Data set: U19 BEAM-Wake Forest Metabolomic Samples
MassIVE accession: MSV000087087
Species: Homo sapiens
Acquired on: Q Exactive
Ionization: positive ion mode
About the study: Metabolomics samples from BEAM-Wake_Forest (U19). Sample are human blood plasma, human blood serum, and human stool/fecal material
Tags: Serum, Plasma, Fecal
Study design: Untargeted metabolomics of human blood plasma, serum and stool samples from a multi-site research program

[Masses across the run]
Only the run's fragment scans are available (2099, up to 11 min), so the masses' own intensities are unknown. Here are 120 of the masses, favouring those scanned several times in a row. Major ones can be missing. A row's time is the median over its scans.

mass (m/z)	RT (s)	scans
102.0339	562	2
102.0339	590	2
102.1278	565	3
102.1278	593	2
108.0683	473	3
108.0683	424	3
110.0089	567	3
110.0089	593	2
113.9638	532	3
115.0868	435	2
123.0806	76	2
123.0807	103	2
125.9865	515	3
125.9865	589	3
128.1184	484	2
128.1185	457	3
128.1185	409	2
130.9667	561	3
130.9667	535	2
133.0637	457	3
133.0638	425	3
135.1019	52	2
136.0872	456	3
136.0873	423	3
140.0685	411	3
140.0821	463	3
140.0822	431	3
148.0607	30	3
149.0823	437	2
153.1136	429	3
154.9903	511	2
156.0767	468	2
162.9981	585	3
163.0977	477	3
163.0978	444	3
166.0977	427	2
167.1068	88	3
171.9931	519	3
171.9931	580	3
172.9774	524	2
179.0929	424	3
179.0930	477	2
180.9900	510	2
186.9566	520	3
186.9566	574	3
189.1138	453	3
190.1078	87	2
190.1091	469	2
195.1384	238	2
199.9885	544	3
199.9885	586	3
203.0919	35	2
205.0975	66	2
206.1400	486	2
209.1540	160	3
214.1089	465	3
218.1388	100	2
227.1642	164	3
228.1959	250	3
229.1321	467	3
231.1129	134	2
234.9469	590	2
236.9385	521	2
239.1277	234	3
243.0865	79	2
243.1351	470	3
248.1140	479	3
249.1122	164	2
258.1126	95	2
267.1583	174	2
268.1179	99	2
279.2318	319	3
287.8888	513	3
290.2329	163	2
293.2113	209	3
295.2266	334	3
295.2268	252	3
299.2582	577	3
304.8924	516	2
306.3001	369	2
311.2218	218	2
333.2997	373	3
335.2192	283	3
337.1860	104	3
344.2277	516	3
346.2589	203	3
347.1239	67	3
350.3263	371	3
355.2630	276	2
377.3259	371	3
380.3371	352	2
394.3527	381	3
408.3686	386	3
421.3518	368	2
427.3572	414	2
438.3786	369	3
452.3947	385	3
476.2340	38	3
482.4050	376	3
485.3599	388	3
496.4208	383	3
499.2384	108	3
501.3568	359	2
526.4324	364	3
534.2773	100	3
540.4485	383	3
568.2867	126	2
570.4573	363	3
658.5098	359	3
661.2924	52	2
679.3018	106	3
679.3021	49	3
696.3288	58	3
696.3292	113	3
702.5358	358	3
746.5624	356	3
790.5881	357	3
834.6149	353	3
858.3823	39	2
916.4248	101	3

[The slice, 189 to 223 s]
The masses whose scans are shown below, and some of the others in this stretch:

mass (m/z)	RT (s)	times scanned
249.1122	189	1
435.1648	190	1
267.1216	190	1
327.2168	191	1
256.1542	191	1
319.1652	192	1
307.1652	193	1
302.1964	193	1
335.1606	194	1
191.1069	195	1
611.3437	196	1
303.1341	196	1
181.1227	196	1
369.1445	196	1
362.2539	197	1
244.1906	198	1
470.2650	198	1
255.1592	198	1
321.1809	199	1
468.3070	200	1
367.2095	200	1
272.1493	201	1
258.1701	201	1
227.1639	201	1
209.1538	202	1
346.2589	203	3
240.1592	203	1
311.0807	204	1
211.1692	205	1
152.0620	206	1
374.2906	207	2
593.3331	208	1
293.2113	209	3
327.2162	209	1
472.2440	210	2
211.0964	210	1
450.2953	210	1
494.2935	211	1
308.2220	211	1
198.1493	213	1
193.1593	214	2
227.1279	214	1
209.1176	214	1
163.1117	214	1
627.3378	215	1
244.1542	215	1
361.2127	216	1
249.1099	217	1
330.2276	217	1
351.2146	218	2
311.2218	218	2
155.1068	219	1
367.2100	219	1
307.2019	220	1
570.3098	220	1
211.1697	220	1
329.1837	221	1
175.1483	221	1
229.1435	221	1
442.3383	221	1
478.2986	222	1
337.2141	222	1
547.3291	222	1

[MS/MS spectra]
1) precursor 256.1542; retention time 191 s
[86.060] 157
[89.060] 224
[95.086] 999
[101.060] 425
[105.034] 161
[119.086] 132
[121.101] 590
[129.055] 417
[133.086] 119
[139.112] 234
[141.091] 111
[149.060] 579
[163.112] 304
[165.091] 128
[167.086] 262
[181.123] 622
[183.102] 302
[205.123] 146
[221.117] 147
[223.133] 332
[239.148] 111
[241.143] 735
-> Composition C13H22NO4+; not identified further.
Peak assignments:
  221.117 = C13H17O3+ loss of H2O + NH3
  183.102 = C10H15O3+ loss of C3H7NO
  181.123 = C11H17O2+ loss of C2H5NO2
  167.086 = C13H11+
  165.091 = C10H13O2+ loss of C3H9NO2
  163.112 = C11H15O+ loss of C2H7NO3
  141.091 = C8H13O2+ loss of C5H9NO2
  139.112 = C9H15O+ loss of C4H7NO3
  133.086 = C6H13O3+ loss of C7H9NO
  129.055 = C6H9O3+ loss of C7H13NO
  121.101 = C9H13+ loss of C4H9NO4
  119.086 = C9H11+ loss of C4H11NO4
  105.034 = C7H5O+
  101.060 = C5H9O2+ loss of C8H13NO2
  95.086 = C7H11+ loss of C6H11NO4
  89.060 = C4H9O2+ loss of C9H13NO2

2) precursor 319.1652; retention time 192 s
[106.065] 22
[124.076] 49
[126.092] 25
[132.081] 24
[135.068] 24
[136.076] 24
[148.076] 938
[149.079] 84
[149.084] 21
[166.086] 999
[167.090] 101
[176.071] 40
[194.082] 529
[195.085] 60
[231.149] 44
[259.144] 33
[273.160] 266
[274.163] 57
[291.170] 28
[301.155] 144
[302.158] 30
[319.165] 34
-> C17H23N2O4+; most likely C17H22N2O4 as [M+H]+. No structure assigned.
Peak assignments:
  319.165 = C17H23N2O4+ (precursor)
  301.155 = C17H21N2O3+ loss of H2O
  273.160 = C16H21N2O2+ loss of CH2O2
  231.149 = C14H19N2O+ loss of C3H4O3
  194.082 = C10H12NO3+ loss of C7H11NO
  166.086 = C9H12NO2+ loss of C8H11NO2
  148.076 = C9H10NO+ loss of C8H13NO3
  124.076 = C7H10NO+ loss of C10H13NO3

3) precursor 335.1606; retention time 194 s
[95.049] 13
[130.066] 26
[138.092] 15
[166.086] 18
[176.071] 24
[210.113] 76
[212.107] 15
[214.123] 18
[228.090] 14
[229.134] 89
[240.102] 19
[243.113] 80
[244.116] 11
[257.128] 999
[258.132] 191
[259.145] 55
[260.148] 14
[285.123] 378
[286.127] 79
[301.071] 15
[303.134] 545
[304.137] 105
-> C17H23N2O5+; most likely C17H22N2O5 as [M+H]+. No structure assigned.
Peak assignments:
  303.134 = C16H19N2O4+ loss of CH4O
  285.123 = C16H17N2O3+
  259.145 = C15H19N2O2+ loss of C2H4O3
  257.128 = C15H17N2O2+ loss of C2H6O3
  243.113 = C14H15N2O2+ loss of C3H8O3
  229.134 = C14H17N2O+ loss of C3H6O4
  210.113 = C11H16NO3+ loss of C6H7NO2

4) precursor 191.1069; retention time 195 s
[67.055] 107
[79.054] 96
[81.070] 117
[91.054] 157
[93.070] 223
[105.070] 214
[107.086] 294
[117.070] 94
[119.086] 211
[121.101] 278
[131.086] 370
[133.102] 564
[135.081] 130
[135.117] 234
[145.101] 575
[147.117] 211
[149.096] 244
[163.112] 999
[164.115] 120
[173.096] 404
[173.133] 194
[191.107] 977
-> Composition C12H15O2+; not identified further.
Peak assignments:
  191.107 = C12H15O2+ (precursor)
  173.096 = C12H13O+ loss of H2O
  163.112 = C11H15O+ loss of CO
  149.096 = C10H13O+ loss of C2H2O
  147.117 = C11H15+ loss of CO2
  145.101 = C11H13+ loss of CH2O2
  135.117 = C10H15+ loss of C2O2
  135.081 = C9H11O+ loss of C3H4O
  133.102 = C10H13+ loss of C2H2O2
  131.086 = C10H11+ loss of C2H4O2
  121.101 = C9H13+ loss of C3H2O2
  119.086 = C9H11+ loss of C3H4O2
  117.070 = C9H9+ loss of C3H6O2
  107.086 = C8H11+ loss of C4H4O2
  105.070 = C8H9+ loss of C4H6O2
  93.070 = C7H9+ loss of C5H6O2
  91.054 = C7H7+ loss of C5H8O2
  81.070 = C6H9+ loss of C6H6O2
  79.054 = C6H7+ loss of C6H8O2
  67.055 = C5H7+ loss of C7H8O2

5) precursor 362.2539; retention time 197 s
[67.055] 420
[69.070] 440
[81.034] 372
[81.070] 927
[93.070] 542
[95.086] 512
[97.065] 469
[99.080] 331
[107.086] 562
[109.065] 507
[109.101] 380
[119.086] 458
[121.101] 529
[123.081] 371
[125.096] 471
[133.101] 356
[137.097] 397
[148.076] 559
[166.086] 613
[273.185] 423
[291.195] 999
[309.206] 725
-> Composition C18H36NO6+; not identified further.
Peak assignments:
  309.206 = C18H29O4+ loss of 2 H2O + NH3
  291.195 = C18H27O3+
  273.185 = C18H25O2+
  166.086 = C9H12NO2+
  137.097 = C9H13O+
  133.101 = C10H13+
  125.096 = C8H13O+
  123.081 = C8H11O+
  121.101 = C9H13+
  119.086 = C9H11+
  109.101 = C8H13+
  109.065 = C7H9O+
  107.086 = C8H11+
  99.080 = C6H11O+
  97.065 = C6H9O+
  95.086 = C7H11+
  93.070 = C7H9+
  81.070 = C6H9+
  81.034 = C5H5O+
  69.070 = C5H9+
  67.055 = C5H7+

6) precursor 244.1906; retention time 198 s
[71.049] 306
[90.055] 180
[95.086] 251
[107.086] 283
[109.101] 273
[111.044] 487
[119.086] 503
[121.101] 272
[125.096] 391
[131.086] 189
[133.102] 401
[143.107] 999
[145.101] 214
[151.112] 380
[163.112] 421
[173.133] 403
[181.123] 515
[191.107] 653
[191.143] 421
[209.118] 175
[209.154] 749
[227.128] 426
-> C13H26NO3+; most likely C13H22O3 as [M+NH4]+. No structure assigned.
Peak assignments:
  209.154 = C13H21O2+ loss of H2O + NH3
  191.143 = C13H19O+ loss of 2 H2O + NH3
  181.123 = C11H17O2+
  173.133 = C13H17+
  163.112 = C11H15O+
  151.112 = C10H15O+
  145.101 = C11H13+
  143.107 = C8H15O2+ loss of C5H11NO
  133.102 = C10H13+
  131.086 = C10H11+
  125.096 = C8H13O+ loss of C5H13NO2
  121.101 = C9H13+
  119.086 = C9H11+
  111.044 = C6H7O2+
  109.101 = C8H13+ loss of C5H13NO3
  107.086 = C8H11+
  95.086 = C7H11+ loss of C6H15NO3
  71.049 = C4H7O+ loss of C9H19NO2

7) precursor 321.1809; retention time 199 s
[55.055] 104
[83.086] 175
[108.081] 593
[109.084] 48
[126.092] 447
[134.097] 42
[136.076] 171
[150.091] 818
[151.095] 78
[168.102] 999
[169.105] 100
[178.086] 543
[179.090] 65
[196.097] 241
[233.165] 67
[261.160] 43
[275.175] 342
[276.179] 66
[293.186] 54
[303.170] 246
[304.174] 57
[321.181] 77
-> Composition C17H25N2O4+; not identified further.
Peak assignments:
  321.181 = C17H25N2O4+ (precursor)
  303.170 = C17H23N2O3+ loss of H2O
  293.186 = C16H25N2O3+ loss of CO
  275.175 = C16H23N2O2+ loss of CH2O2
  261.160 = C15H21N2O2+ loss of C2H4O2
  233.165 = C14H21N2O+ loss of C3H4O3
  196.097 = C10H14NO3+ loss of C7H11NO
  178.086 = C10H12NO2+ loss of C7H13NO2
  168.102 = C9H14NO2+ loss of C8H11NO2
  150.091 = C9H12NO+ loss of C8H13NO3
  136.076 = C8H10NO+ loss of C9H15NO3
  134.097 = C9H12N+ loss of C8H13NO4
  126.092 = C7H12NO+ loss of C10H13NO3
  108.081 = C7H10N+
  83.086 = C6H11+
  55.055 = C4H7+

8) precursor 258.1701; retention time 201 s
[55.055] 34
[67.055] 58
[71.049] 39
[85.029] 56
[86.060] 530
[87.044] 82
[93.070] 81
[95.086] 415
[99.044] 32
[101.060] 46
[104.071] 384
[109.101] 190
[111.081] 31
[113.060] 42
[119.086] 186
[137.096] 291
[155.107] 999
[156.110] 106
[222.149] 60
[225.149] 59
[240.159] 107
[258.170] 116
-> C13H24NO4+; most likely C13H23NO4 as [M+H]+. No structure assigned.
Peak assignments:
  258.170 = C13H24NO4+ (precursor)
  240.159 = C13H22NO3+ loss of H2O
  222.149 = C13H20NO2+ loss of 2 H2O
  155.107 = C9H15O2+ loss of C4H9NO2
  137.096 = C9H13O+ loss of C4H11NO3
  119.086 = C9H11+
  113.060 = C6H9O2+ loss of C7H15NO2
  109.101 = C8H13+ loss of C5H11NO4
  104.071 = C4H10NO2+ loss of C9H14O2
  101.060 = C5H9O2+ loss of C8H15NO2
  95.086 = C7H11+ loss of C6H13NO4
  93.070 = C7H9+ loss of C6H15NO4
  87.044 = C4H7O2+ loss of C9H17NO2
  86.060 = C4H8NO+ loss of C9H16O3
  85.029 = C4H5O2+ loss of C9H19NO2
  67.055 = C5H7+ loss of C8H17NO4

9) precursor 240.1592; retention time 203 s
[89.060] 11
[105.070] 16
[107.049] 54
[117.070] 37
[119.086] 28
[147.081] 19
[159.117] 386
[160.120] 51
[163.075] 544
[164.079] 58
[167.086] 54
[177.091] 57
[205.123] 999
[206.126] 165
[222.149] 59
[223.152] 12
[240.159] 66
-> Composition C13H22NO3+; not identified further. Likely class: Phenylpropanoic acids.
Peak assignments:
  240.159 = C13H22NO3+ (precursor)
  222.149 = C13H20NO2+ loss of H2O
  205.123 = C13H17O2+ loss of H2O + NH3
  177.091 = C11H13O2+
  163.075 = C10H11O2+
  159.117 = C12H15+
  107.049 = C7H7O+ loss of C6H15NO2

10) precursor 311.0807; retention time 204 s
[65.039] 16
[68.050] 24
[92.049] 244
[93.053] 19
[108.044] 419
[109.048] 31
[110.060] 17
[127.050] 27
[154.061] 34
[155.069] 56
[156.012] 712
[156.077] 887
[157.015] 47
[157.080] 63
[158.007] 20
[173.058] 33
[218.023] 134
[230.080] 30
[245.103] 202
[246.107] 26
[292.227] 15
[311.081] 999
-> Level 2: Sulfadimethoxine | C12H14N4O4S | [M+H]+ | COc1cc(NS(=O)(=O)c2ccc(N)cc2)nc(OC)n1 The spectrum does not separate it from Sulfadoxine (COc1ncnc(NS(=O)(=O)c2ccc(N)cc2)c1OC). Compound class: Benzene and substituted derivatives.
Peak assignments:
  311.081 = C12H15N4O4S+ (precursor)
  245.103 = C12H13N4O2+ loss of H2O2S
  218.023 = C6H8N3O4S+ loss of C6H7N
  156.077 = C6H10N3O2+ loss of C6H5NO2S
  156.012 = C6H6NO2S+ loss of C6H9N3O2
  154.061 = C6H8N3O2+ loss of C6H7NO2S
  127.050 = C5H7N2O2+ loss of C7H8N2O2S
  110.060 = C6H8NO+
  108.044 = C6H6NO+
  92.049 = C6H6N+
  65.039 = C5H5+

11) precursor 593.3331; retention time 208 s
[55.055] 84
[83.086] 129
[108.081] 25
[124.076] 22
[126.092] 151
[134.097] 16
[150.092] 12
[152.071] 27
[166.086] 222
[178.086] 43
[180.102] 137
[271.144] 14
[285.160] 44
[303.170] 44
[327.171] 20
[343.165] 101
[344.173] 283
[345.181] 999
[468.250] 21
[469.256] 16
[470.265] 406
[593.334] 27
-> C33H45N4O6+; most likely C33H44N4O6 as [M+H]+. No structure assigned. Likely class: Tetrapyrroles and derivatives.
Peak assignments:
  593.334 = C33H45N4O6+ (precursor)
  470.265 = C26H36N3O5+ loss of C7H9NO
  345.181 = C19H25N2O4+
  344.173 = C19H24N2O4+•
  343.165 = C19H23N2O4+
  303.170 = C17H23N2O3+
  285.160 = C17H21N2O2+
  180.102 = C10H14NO2+
  178.086 = C10H12NO2+
  166.086 = C9H12NO2+
  126.092 = C7H12NO+
  83.086 = C6H11+
  55.055 = C4H7+
Possible structures for C33H44N4O6 [M+H]+ (probability):
  Urobilinogen, CCC1=C(C)C(Cc2[nH]c(Cc3[nH]c(CC4NC(=O)C(C)=C4CC)c(C)c3CCC(=O)O)c(CCC(=O)O)c2C)NC1=O, p=47%
  something else, p=53%

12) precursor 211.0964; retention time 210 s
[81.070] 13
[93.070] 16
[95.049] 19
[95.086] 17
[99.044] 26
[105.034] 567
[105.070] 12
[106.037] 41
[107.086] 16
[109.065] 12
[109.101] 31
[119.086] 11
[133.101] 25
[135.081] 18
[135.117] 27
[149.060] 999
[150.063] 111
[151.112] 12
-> C11H15O4+; most likely C11H14O4 as [M+H]+. No structure assigned. Likely class: Benzene and substituted derivatives.
Peak assignments:
  149.060 = C9H9O2+ loss of C2H6O2
  105.034 = C7H5O+ loss of C4H10O3
Possible structures for C11H14O4 [M+H]+ (probability):
  2-(2-Hydroxyethoxy)ethyl benzoate, O=C(OCCOCCO)c1ccccc1, p=60%
  something else, p=40%

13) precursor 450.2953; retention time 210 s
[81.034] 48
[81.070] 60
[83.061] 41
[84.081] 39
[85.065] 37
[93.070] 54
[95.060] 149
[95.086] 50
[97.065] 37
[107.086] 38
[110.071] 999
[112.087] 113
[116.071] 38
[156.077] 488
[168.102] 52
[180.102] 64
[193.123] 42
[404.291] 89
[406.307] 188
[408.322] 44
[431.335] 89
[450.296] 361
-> Tentative composition C24H40N3O5+.
Peak assignments:
  450.296 = C24H40N3O5+ (precursor)
  406.307 = C23H40N3O3+ loss of CO2
  404.291 = C23H38N3O3+ loss of CH2O2
  193.123 = C12H17O2+
  180.102 = C10H14NO2+
  168.102 = C9H14NO2+
  156.077 = C6H10N3O2+
  112.087 = C5H10N3+
  110.071 = C5H8N3+
  95.086 = C7H11+
  95.060 = C5H7N2+
  93.070 = C7H9+
  83.061 = C4H7N2+
  81.070 = C6H9+
  81.034 = C5H5O+

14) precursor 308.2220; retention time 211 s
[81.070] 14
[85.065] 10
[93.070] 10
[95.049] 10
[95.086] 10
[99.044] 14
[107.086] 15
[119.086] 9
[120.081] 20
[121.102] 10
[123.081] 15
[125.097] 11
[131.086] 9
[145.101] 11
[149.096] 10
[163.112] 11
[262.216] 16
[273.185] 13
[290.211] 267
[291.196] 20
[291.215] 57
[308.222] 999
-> Composition C18H30NO3+; not identified further.
Peak assignments:
  308.222 = C18H30NO3+ (precursor)
  291.196 = C18H27O3+ loss of NH3
  290.211 = C18H28NO2+ loss of H2O
  273.185 = C18H25O2+ loss of H2O + NH3
  262.216 = C17H28NO+ loss of CH2O2
  163.112 = C11H15O+ loss of C7H15NO2
  125.097 = C8H13O+ loss of C10H17NO2
  123.081 = C8H11O+ loss of C10H19NO2
  120.081 = C8H10N+ loss of C10H20O3
  107.086 = C8H11+
  99.044 = C5H7O2+
  81.070 = C6H9+

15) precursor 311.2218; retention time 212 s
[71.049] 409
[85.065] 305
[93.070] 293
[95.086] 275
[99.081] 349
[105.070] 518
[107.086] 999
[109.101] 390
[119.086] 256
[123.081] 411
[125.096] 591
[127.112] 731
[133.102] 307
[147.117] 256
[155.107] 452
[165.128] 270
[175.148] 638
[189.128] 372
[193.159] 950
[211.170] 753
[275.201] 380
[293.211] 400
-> Composition C18H31O4+; not identified further.
Peak assignments:
  293.211 = C18H29O3+ loss of H2O
  275.201 = C18H27O2+ loss of 2 H2O
  211.170 = C13H23O2+ loss of C5H8O2
  193.159 = C13H21O+ loss of C5H10O3
  175.148 = C13H19+ loss of C5H12O4
  165.128 = C11H17O+ loss of C7H14O3
  155.107 = C9H15O2+ loss of C9H16O2
  147.117 = C11H15+ loss of C7H16O4
  133.102 = C10H13+ loss of C8H18O4
  127.112 = C8H15O+ loss of C10H16O3
  125.096 = C8H13O+ loss of C10H18O3
  123.081 = C8H11O+ loss of C10H20O3
  119.086 = C9H11+ loss of C9H20O4
  109.101 = C8H13+
  107.086 = C8H11+
  105.070 = C8H9+
  99.081 = C6H11O+
  95.086 = C7H11+
  93.070 = C7H9+
  85.065 = C5H9O+
  71.049 = C4H7O+

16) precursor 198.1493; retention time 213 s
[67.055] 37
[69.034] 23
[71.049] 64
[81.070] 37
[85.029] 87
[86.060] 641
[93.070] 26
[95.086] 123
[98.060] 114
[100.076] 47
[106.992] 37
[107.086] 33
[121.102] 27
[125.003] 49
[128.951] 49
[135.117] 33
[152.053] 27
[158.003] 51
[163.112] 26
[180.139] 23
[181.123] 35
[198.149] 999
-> Composition C11H20NO2+; not identified further.
Peak assignments:
  198.149 = C11H20NO2+ (precursor)
  181.123 = C11H17O2+ loss of NH3
  163.112 = C11H15O+ loss of H2O + NH3
  135.117 = C10H15+ loss of CH5NO2
  121.102 = C9H13+ loss of C2H7NO2
  107.086 = C8H11+ loss of C3H9NO2
  100.076 = C5H10NO+ loss of C6H10O
  98.060 = C5H8NO+ loss of C6H12O
  95.086 = C7H11+ loss of C4H9NO2
  93.070 = C7H9+ loss of C4H11NO2
  86.060 = C4H8NO+ loss of C7H12O
  85.029 = C4H5O2+ loss of C7H15N
  81.070 = C6H9+ loss of C5H11NO2
  71.049 = C4H7O+ loss of C7H13NO
  67.055 = C5H7+ loss of C6H13NO2

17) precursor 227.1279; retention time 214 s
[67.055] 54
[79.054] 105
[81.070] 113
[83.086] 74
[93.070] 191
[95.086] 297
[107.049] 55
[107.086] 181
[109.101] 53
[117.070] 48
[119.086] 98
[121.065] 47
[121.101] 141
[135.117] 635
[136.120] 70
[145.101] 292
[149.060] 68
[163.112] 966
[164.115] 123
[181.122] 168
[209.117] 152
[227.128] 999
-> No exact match. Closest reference: Dodecanedioic acid, O=C(O)CCCCCCCCCCC(=O)O ([M+H]+ 231.1591), shifted by -4.0313 (-H4). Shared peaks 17, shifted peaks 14. So [M+H]+ of C12H18O4. The scaffold is a hypothesis.
Peak assignments:
  227.128 = C12H19O4+ (precursor)
  209.117 = C12H17O3+ loss of H2O
  181.122 = C11H17O2+ loss of CH2O2
  163.112 = C11H15O+ loss of CH2O2 + H2O
  145.101 = C11H13+
  135.117 = C10H15+ loss of C2H4O4
  121.101 = C9H13+ loss of C3H6O4
  121.065 = C8H9O+ loss of C4H10O3
  119.086 = C9H11+ loss of C3H8O4
  117.070 = C9H9+
  109.101 = C8H13+ loss of C4H6O4
  107.086 = C8H11+ loss of C4H8O4
  107.049 = C7H7O+ loss of C5H12O3
  95.086 = C7H11+ loss of C5H8O4
  93.070 = C7H9+ loss of C5H10O4
  83.086 = C6H11+ loss of C6H8O4
  81.070 = C6H9+ loss of C6H10O4
  79.054 = C6H7+ loss of C6H12O4
  67.055 = C5H7+ loss of C7H12O4

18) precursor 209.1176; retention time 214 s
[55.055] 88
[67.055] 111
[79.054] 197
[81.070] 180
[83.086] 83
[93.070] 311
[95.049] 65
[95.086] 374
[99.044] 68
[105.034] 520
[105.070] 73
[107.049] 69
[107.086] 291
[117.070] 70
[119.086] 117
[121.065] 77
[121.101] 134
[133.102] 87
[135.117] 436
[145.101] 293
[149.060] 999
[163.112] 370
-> Elutes with scan 17, and together they fit one molecule, C12H18O4, as [M+H]+ there and [M+H-H2O]+ here. That would make the ion C12H17O3+.
Peak assignments:
  163.112 = C11H15O+ loss of CH2O2
  149.060 = C9H9O2+ loss of C3H8O
  145.101 = C11H13+ loss of CH2O2 + H2O
  135.117 = C10H15+ loss of C2H2O3
  133.102 = C10H13+ loss of C2H4O3
  121.101 = C9H13+ loss of C3H4O3
  121.065 = C8H9O+ loss of C4H8O2
  119.086 = C9H11+ loss of C3H6O3
  117.070 = C9H9+ loss of C3H8O3
  107.086 = C8H11+ loss of C4H6O3
  107.049 = C7H7O+ loss of C5H10O2
  105.070 = C8H9+ loss of C4H8O3
  105.034 = C7H5O+ loss of C5H12O2
  99.044 = C5H7O2+ loss of C7H10O
  95.086 = C7H11+ loss of C5H6O3
  95.049 = C6H7O+ loss of C6H10O2
  93.070 = C7H9+ loss of C5H8O3
  83.086 = C6H11+ loss of C6H6O3
  81.070 = C6H9+ loss of C6H8O3
  79.054 = C6H7+ loss of C6H10O3
  67.055 = C5H7+ loss of C7H10O3
  55.055 = C4H7+ loss of C8H10O3

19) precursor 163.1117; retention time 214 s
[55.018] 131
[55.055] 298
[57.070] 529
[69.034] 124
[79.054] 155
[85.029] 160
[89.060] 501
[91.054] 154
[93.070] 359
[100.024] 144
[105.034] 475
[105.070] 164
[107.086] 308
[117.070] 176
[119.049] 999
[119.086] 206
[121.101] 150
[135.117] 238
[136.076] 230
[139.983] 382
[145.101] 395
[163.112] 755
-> Composition C11H15O+; not identified further.
Peak assignments:
  163.112 = C11H15O+ (precursor)
  145.101 = C11H13+ loss of H2O
  135.117 = C10H15+ loss of CO
  121.101 = C9H13+ loss of C2H2O
  119.086 = C9H11+ loss of C2H4O
  119.049 = C8H7O+ loss of C3H8
  117.070 = C9H9+ loss of C2H6O
  107.086 = C8H11+ loss of C3H4O
  105.070 = C8H9+ loss of C3H6O
  105.034 = C7H5O+ loss of C4H10
  93.070 = C7H9+ loss of C4H6O
  91.054 = C7H7+ loss of C4H8O
  79.054 = C6H7+ loss of C5H8O
  69.034 = C4H5O+ loss of C7H10
  57.070 = C4H9+ loss of C7H6O
  55.055 = C4H7+ loss of C7H8O
  55.018 = C3H3O+ loss of C8H12

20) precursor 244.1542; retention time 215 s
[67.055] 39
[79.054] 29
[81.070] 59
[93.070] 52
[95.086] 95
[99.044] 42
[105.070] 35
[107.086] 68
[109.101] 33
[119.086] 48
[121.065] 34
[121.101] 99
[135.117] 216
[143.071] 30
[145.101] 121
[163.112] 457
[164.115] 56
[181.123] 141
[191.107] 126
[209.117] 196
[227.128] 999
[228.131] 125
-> Comes out with scan 17, and the two masses fit one molecule, C12H18O4, as [M+H]+ there and [M+NH4]+ here. The ion is then C12H22NO4+.
Peak assignments:
  227.128 = C12H19O4+ loss of NH3
  209.117 = C12H17O3+ loss of H2O + NH3
  191.107 = C12H15O2+ loss of 2 H2O + NH3
  181.123 = C11H17O2+ loss of CH5NO2
  163.112 = C11H15O+
  145.101 = C11H13+
  135.117 = C10H15+ loss of C2H7NO4
  121.101 = C9H13+ loss of C3H9NO4
  119.086 = C9H11+
  107.086 = C8H11+ loss of C4H11NO4
  99.044 = C5H7O2+ loss of C7H15NO2
  95.086 = C7H11+ loss of C5H11NO4
  93.070 = C7H9+ loss of C5H13NO4
  81.070 = C6H9+ loss of C6H13NO4

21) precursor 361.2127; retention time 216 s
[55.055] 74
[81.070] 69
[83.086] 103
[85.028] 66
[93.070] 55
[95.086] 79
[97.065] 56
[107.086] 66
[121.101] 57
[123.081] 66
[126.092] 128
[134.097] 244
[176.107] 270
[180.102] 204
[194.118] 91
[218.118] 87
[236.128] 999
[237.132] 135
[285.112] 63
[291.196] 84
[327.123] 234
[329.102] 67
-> Candidate ion formulas, none certain: C20H29N2O4+ 0.29. Fragments with one fitting formula: 134.097 C9H12N+, 126.092 C7H12NO+, 123.081 C8H11O+, 121.101 C9H13+, 107.086 C8H11+, 97.065 C6H9O+, 95.086 C7H11+, 93.070 C7H9+, 85.028 C4H5O2+, 83.086 C6H11+, 81.070 C6H9+, 55.055 C4H7+.

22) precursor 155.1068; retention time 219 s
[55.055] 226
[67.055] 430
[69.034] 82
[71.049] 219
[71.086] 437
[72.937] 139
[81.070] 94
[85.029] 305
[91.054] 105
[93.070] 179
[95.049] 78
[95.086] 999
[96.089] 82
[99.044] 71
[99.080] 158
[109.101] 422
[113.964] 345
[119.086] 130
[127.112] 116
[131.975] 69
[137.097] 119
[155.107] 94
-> Composition C9H15O2+; not identified further.
Peak assignments:
  155.107 = C9H15O2+ (precursor)
  137.097 = C9H13O+ loss of H2O
  127.112 = C8H15O+ loss of CO
  119.086 = C9H11+ loss of 2 H2O
  109.101 = C8H13+ loss of CH2O2
  99.080 = C6H11O+ loss of C3H4O
  99.044 = C5H7O2+ loss of C4H8
  95.086 = C7H11+ loss of C2H4O2
  95.049 = C6H7O+ loss of C3H8O
  93.070 = C7H9+ loss of C2H6O2
  91.054 = C7H7+
  85.029 = C4H5O2+ loss of C5H10
  81.070 = C6H9+ loss of C3H6O2
  71.086 = C5H11+ loss of C4H4O2
  71.049 = C4H7O+ loss of C5H8O
  69.034 = C4H5O+ loss of C5H10O
  67.055 = C5H7+ loss of C4H8O2
  55.055 = C4H7+ loss of C5H8O2

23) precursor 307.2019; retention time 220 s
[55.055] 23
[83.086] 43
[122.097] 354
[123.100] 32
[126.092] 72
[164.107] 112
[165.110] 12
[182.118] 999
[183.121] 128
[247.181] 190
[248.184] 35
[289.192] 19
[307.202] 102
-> Tentative composition C17H27N2O3+.
Peak assignments:
  307.202 = C17H27N2O3+ (precursor)
  247.181 = C15H23N2O+ loss of C2H4O2
  182.118 = C10H16NO2+ loss of C7H11NO
  164.107 = C10H14NO+ loss of C7H13NO2
  126.092 = C7H12NO+ loss of C10H15NO2
  122.097 = C8H12N+ loss of C9H15NO3
  83.086 = C6H11+

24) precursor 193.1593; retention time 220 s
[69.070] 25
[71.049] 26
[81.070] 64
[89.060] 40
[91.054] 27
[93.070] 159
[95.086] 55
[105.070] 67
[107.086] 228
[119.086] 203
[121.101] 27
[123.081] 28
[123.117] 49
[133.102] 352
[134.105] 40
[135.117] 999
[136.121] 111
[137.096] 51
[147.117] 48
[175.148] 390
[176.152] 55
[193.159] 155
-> C13H21O+; most likely C13H20O as [M+H]+. No structure assigned.
Peak assignments:
  193.159 = C13H21O+ (precursor)
  175.148 = C13H19+ loss of H2O
  147.117 = C11H15+ loss of C2H6O
  137.096 = C9H13O+ loss of C4H8
  135.117 = C10H15+ loss of C3H6O
  133.102 = C10H13+ loss of C3H8O
  123.117 = C9H15+ loss of C4H6O
  119.086 = C9H11+ loss of C4H10O
  107.086 = C8H11+ loss of C5H10O
  105.070 = C8H9+ loss of C5H12O
  95.086 = C7H11+ loss of C6H10O
  93.070 = C7H9+ loss of C6H12O
  81.070 = C6H9+ loss of C7H12O
Possible structures for C13H20O [M+H]+ (probability):
  Ionone, CC(=O)C=CC1C(C)=CCCC1(C)C, p=5%
  1-(3-methyl-6-prop-1-en-2-ylcyclohex-2-en-1-yl)propan-2-one, C=C(C)C1CCC(C)=CC1CC(C)=O, p=5%
  pseudoionone, CC(=O)C=CC=C(C)CCC=C(C)C, p=4%
  something else, p=86%

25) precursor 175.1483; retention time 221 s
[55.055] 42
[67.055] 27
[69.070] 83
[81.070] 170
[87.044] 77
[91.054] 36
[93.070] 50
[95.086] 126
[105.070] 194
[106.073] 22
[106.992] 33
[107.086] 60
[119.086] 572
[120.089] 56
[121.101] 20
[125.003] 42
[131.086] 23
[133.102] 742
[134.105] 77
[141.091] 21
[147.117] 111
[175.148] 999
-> Composition C13H19+; not identified further.
Peak assignments:
  175.148 = C13H19+ (precursor)
  147.117 = C11H15+ loss of C2H4
  133.102 = C10H13+ loss of C3H6
  119.086 = C9H11+ loss of C4H8
  107.086 = C8H11+ loss of C5H8
  105.070 = C8H9+ loss of C5H10
  95.086 = C7H11+ loss of C6H8
  93.070 = C7H9+ loss of C6H10
  91.054 = C7H7+ loss of C6H12
  81.070 = C6H9+ loss of C7H10
  69.070 = C5H9+ loss of C8H10
  55.055 = C4H7+ loss of C9H12

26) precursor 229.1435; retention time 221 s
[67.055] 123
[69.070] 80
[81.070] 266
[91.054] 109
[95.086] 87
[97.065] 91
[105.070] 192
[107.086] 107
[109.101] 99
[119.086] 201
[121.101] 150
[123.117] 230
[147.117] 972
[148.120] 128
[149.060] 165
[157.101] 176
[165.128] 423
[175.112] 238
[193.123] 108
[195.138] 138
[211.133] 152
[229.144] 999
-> Tentative: FA 12:2;O2 (C12H20O4, [M+H]+). Only the carbons, unsaturation and extra oxygens of the chain are known. Class: fatty acid.
Peak assignments:
  229.144 = C12H21O4+ (precursor)
  193.123 = C12H17O2+ loss of 2 H2O
  175.112 = C12H15O+ loss of 3 H2O
  165.128 = C11H17O+ loss of CH2O2 + H2O
  157.101 = C12H13+
  147.117 = C11H15+
  123.117 = C9H15+ loss of C3H6O4
  121.101 = C9H13+ loss of C3H8O4
  119.086 = C9H11+
  109.101 = C8H13+ loss of C4H8O4
  107.086 = C8H11+ loss of C4H10O4
  105.070 = C8H9+
  97.065 = C6H9O+ loss of C6H12O3
  95.086 = C7H11+ loss of C5H10O4
  91.054 = C7H7+
  81.070 = C6H9+ loss of C6H12O4
  69.070 = C5H9+ loss of C7H12O4
  67.055 = C5H7+ loss of C7H14O4

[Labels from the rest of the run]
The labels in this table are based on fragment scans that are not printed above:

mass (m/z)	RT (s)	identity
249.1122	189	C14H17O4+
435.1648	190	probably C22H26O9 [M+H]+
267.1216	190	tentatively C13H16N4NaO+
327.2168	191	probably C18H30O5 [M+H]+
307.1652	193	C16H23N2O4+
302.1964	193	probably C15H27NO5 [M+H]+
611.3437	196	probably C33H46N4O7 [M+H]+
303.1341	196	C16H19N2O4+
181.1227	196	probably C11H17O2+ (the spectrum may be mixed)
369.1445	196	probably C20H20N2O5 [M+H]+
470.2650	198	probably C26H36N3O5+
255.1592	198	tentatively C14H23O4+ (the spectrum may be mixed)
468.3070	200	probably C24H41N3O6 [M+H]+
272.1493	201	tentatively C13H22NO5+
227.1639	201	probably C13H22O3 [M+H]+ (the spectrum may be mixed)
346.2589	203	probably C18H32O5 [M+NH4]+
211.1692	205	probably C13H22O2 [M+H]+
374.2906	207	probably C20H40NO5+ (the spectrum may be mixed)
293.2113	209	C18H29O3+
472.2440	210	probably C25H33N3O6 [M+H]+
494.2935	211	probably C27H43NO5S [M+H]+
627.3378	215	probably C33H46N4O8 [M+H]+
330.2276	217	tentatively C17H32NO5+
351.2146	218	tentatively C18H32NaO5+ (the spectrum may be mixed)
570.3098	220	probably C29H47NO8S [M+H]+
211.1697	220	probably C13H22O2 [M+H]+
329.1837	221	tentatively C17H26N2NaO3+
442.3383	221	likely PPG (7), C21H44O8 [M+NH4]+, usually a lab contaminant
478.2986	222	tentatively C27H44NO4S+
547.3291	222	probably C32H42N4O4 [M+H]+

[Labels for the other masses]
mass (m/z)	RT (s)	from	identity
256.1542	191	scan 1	C13H22NO4+
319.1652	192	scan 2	probably C17H22N2O4 [M+H]+
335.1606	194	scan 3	probably C17H22N2O5 [M+H]+
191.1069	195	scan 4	C12H15O2+
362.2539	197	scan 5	C18H36NO6+
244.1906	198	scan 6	probably C13H22O3 [M+NH4]+
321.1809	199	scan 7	C17H25N2O4+
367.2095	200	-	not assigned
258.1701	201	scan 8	probably C13H23NO4 [M+H]+
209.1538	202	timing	probably [M+H-H2O]+ of the molecule that gives 227.1639 (C13H22O3)
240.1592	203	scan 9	C13H22NO3+
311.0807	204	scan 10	putatively Sulfadimethoxine or an isomer, C12H14N4O4S [M+H]+, often an added standard
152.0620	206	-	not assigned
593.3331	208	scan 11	probably C33H44N4O6 [M+H]+
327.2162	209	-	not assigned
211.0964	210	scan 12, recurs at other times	probably C11H14O4 [M+H]+ (perhaps background, or a peak's tail)
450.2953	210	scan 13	tentatively C24H40N3O5+
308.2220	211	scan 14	C18H30NO3+
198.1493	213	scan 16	C11H20NO2+
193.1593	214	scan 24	probably C13H20O [M+H]+
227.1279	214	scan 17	probably C12H18O4 [M+H]+
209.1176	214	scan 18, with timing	probably [M+H-H2O]+ of the molecule that gives 227.1279 (C12H18O4)
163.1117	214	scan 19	C11H15O+
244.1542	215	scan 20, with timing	probably [M+NH4]+ of the molecule that gives 227.1279 (C12H18O4)
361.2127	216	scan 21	not assigned
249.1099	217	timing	probably [M+Na]+ of the molecule that gives 227.1279 (C12H18O4)
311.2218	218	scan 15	C18H31O4+
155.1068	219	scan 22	C9H15O2+
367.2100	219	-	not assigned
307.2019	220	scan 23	tentatively C17H27N2O3+
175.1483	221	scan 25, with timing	probably [M+H-2H2O]+ of the molecule that gives 211.1697 (C13H22O2)
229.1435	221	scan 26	tentatively FA 12:2;O2 or an isomer, C12H20O4 [M+H]+
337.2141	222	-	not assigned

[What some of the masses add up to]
- At 201 s, 2 masses probably come from one molecule, C13H22O3: 227.1639 [M+H]+ and 209.1538 [M+H-H2O]+.
- At 214 s, 4 masses probably come from one molecule, C12H18O4: 227.1279 [M+H]+, 249.1099 [M+Na]+, 244.1542 [M+NH4]+ and 209.1176 [M+H-H2O]+.
- At 220 s, 2 masses probably come from one molecule, C13H22O2: 211.1697 [M+H]+ and 175.1483 [M+H-2H2O]+.